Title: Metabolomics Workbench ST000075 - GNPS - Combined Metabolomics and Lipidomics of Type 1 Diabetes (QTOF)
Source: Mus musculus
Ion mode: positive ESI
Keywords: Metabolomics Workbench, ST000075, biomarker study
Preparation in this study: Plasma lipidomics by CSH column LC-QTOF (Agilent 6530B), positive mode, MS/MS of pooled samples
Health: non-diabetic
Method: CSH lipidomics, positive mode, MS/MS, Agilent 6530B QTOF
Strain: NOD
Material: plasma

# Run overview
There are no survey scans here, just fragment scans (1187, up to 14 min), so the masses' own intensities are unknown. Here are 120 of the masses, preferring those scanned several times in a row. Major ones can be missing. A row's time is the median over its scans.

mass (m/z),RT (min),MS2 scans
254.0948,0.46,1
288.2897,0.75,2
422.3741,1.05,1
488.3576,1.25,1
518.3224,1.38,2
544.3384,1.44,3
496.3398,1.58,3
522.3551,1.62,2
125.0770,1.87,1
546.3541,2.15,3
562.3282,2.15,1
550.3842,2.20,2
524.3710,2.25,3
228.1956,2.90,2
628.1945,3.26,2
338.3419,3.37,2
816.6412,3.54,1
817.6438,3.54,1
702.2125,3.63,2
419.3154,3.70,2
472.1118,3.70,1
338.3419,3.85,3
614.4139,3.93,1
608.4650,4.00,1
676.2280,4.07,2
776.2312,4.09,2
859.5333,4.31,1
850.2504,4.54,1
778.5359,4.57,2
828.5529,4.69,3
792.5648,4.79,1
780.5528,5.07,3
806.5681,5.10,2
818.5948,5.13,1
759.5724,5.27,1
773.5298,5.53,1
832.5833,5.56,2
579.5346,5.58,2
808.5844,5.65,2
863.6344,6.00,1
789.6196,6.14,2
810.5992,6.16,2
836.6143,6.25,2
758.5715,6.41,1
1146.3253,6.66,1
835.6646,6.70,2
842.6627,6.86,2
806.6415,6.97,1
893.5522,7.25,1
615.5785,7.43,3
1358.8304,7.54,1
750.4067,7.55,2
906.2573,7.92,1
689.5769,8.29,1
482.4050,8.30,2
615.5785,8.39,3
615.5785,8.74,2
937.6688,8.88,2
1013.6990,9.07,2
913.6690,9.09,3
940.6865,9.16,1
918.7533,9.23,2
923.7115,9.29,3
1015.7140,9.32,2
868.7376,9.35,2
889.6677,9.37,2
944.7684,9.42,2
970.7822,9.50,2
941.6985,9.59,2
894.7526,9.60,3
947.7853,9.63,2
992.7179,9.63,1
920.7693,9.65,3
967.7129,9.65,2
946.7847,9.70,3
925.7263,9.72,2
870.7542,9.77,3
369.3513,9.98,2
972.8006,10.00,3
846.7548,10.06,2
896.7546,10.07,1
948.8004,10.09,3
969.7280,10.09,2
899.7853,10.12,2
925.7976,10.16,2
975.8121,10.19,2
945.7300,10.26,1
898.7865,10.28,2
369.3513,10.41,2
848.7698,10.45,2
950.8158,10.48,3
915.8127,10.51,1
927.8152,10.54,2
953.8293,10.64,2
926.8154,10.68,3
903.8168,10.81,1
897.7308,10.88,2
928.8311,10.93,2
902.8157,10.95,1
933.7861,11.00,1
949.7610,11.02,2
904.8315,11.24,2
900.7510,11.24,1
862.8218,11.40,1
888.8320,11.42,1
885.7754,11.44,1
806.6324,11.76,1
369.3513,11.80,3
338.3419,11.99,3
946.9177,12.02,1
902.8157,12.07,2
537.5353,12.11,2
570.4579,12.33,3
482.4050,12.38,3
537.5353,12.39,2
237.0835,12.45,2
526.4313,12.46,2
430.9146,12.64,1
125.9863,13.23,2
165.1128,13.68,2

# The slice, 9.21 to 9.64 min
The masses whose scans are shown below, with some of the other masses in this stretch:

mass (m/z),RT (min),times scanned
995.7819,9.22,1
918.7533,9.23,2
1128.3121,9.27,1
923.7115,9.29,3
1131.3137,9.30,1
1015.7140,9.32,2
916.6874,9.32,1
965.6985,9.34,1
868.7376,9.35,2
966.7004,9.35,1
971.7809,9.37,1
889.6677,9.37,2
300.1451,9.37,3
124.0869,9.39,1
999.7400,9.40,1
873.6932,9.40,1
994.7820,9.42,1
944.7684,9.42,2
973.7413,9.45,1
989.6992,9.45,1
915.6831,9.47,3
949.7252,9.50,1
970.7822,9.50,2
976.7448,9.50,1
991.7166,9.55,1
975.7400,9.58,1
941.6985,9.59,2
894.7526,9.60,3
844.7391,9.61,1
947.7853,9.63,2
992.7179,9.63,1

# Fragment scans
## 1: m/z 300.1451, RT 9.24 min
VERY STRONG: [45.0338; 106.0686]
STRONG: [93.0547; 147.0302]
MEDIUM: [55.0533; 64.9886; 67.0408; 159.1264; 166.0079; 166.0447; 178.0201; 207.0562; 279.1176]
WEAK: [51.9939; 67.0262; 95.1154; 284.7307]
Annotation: Low-mass fragments fit 93.0547 C3H9O3+, 45.0338 C2H5O+.

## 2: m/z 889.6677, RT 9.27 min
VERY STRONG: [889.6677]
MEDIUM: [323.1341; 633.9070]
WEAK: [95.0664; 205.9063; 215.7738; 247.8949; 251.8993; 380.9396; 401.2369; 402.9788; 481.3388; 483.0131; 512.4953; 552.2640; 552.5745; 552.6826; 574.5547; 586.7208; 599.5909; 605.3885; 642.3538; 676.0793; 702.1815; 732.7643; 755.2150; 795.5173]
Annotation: The ion is C55H94KO6+. This ion alone may not settle the call.

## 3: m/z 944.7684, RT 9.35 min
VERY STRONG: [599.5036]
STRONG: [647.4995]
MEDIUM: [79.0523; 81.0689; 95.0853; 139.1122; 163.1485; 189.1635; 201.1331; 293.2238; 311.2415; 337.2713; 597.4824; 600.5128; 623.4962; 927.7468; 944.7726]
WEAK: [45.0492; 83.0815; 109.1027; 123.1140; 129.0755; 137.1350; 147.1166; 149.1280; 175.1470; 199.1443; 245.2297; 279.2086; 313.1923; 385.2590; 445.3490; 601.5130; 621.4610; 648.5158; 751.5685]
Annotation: Fragments: 927.7468 C61H99O6+, 647.4995 C43H67O4+, 599.5036 C39H67O4+, 95.0853 C7H11+. triacylglycerol; TG 58:10; C61H98O6; [M+NH4]+.

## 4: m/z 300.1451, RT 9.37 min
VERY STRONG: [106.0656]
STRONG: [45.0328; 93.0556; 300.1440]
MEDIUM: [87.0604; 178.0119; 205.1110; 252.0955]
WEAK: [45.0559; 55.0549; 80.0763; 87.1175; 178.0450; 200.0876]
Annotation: Low-mass fragments fit 106.0656 C7H8N+, 45.0328 C2H5O+.

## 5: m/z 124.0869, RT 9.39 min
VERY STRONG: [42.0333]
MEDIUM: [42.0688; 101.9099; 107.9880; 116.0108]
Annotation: C6H10N3+; most likely C6H9N3 as [M+H]+. No structure assigned. (p = 0.78).
Ranked candidates for C6H9N3 [M+H]+:
34% benzene-1,3,5-triamine, Nc1cc(N)cc(N)c1
10% 3,3'-Iminobispropanenitrile, N#CCCNCCC#N
9% benzene-1,2,4-triamine, Nc1ccc(N)c(N)c1
5% 2-amino-4,6-dimethylpyrimidine, Cc1cc(C)nc(N)n1
4% 2,5-dimethylpyrimidin-4-amine, Cc1ncc(C)c(N)n1
38% none of these

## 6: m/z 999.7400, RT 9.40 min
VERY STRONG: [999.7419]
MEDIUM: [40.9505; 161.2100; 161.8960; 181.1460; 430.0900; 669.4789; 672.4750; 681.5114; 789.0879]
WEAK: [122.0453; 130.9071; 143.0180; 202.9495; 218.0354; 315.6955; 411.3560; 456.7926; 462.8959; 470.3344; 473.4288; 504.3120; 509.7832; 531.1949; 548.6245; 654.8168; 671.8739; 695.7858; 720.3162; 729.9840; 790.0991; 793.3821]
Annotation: Ion formula probably C65H100NaO6+. This ion alone may not settle the call.

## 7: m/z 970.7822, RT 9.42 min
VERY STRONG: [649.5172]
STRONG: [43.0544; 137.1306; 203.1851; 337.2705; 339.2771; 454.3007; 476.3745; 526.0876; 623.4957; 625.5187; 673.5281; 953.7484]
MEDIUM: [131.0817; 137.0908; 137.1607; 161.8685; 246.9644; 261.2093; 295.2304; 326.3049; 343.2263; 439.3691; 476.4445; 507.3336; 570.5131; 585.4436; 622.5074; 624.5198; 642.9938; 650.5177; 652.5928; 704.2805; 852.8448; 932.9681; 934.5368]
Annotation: Fragments: 649.5172 C43H69O4+, 476.3745 C29H50NO4+, 43.0544 C3H7+. Ion formula probably C63H104NO6+.

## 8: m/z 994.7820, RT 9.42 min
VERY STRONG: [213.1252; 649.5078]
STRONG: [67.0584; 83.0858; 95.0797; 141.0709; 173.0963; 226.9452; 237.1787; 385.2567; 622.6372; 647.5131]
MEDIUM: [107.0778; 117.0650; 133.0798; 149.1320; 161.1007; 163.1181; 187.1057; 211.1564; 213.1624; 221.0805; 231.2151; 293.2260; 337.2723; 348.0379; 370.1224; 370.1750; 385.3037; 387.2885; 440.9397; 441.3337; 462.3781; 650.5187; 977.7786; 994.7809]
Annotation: Assigned ions: 385.2567 C21H37O6+, 293.2260 C22H29+, 221.0805 C12H13O4+, 213.1624 C16H21+, 173.0963 C12H13O+, 83.0858 C6H11+. Ion formula probably C65H104NO6+. (p = 0.58)

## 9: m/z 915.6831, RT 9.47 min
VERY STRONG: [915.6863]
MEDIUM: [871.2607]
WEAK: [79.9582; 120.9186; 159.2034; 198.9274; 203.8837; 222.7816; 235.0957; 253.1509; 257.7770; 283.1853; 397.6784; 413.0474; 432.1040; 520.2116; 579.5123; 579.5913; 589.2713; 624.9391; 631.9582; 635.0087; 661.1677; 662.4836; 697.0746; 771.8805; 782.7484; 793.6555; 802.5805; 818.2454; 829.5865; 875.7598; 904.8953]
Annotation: The ion is C57H96KO6+. This ion alone may not settle the call.

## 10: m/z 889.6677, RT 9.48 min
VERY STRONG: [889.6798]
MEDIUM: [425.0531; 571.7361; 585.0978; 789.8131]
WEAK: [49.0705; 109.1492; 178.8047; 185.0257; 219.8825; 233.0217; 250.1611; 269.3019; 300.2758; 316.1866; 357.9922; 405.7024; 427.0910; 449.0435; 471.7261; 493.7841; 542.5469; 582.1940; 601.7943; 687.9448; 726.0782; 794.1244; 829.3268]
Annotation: Ion formula probably C55H94KO6+. This ion alone may not settle the call.

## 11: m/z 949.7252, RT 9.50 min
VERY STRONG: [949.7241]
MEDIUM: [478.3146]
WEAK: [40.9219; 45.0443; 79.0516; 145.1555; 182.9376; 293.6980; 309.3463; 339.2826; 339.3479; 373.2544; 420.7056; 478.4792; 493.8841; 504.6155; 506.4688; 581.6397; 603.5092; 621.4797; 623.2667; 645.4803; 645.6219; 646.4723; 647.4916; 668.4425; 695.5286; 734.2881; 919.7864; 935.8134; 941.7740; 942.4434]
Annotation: Elutes with scan 3, and together they fit one molecule, C61H98O6, as [M+NH4]+ there and [M+Na]+ here. That would make the ion C61H98NaO6+.

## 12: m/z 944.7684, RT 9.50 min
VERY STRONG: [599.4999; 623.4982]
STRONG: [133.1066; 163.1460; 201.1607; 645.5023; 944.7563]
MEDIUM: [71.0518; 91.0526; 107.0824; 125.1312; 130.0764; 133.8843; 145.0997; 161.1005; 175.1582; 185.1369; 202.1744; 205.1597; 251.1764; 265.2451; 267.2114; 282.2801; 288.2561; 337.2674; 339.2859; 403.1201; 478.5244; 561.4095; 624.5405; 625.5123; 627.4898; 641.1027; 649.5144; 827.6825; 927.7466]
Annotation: Fragments: 599.4999 C39H67O4+, 267.2114 C20H27+. Ion formula probably C61H102NO6+.

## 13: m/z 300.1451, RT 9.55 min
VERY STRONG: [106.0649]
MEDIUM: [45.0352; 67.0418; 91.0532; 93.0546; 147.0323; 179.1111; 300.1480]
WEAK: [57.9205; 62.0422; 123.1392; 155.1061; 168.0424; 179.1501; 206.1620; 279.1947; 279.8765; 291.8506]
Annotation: Low-mass fragments fit 106.0649 C7H8N+, 93.0546 C3H9O3+. Formula candidates: C14H22NO6+, score 0.22.

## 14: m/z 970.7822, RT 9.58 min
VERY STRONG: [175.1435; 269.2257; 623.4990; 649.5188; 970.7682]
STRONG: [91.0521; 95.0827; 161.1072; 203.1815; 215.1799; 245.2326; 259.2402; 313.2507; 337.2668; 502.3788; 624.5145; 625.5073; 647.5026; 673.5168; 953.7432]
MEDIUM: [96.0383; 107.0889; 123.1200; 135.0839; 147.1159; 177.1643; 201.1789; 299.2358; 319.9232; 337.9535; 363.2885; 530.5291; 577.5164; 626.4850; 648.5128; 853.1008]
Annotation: The ion is C63H104NO6+.

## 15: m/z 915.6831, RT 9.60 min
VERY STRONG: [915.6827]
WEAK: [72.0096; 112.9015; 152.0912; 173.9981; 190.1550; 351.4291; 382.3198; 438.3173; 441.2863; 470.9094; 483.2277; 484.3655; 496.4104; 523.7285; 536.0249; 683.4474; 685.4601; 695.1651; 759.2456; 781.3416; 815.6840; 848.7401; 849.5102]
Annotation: The ion is C57H96KO6+. This ion alone may not settle the call.

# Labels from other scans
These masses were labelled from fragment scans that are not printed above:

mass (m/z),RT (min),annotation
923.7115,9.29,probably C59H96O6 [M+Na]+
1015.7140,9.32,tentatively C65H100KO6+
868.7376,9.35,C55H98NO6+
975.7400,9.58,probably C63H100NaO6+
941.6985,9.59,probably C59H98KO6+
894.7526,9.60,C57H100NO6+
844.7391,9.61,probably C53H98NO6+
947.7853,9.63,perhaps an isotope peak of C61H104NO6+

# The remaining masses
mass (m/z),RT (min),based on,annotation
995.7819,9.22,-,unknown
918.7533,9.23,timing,probably [M+NH4]+ of the molecule that gives 923.7115 (C59H96O6)
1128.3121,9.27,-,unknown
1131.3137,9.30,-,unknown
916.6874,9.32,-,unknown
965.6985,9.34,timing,probably [M+K]+ of the molecule that gives 944.7684 (TG 58:10)
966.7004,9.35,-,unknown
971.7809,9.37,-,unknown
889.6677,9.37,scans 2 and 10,probably C55H94KO6+
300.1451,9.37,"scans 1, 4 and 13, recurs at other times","unknown (perhaps background, or a peak's tail)"
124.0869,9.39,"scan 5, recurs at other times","probably C6H9N3 [M+H]+ (perhaps background, or a peak's tail)"
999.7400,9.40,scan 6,tentatively C65H100NaO6+
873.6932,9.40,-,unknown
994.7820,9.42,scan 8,tentatively C65H104NO6+
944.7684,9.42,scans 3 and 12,"TG 58:10, C61H98O6 [M+NH4]+"
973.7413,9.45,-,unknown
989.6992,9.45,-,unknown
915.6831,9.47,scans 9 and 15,probably C57H96KO6+
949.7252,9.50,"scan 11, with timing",probably [M+Na]+ of the molecule that gives 944.7684 (TG 58:10)
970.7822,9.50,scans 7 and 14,tentatively C63H104NO6+
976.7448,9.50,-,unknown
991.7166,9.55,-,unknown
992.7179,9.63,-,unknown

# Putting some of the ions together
- At 9.29 min, 2 masses probably come from one molecule, C59H96O6: 923.7115 [M+Na]+ and 918.7533 [M+NH4]+.
- At 9.42 min, 3 masses probably come from one molecule, TG 58:10 (C61H98O6): 944.7684 [M+NH4]+, 949.7252 [M+Na]+ and 965.6985 [M+K]+.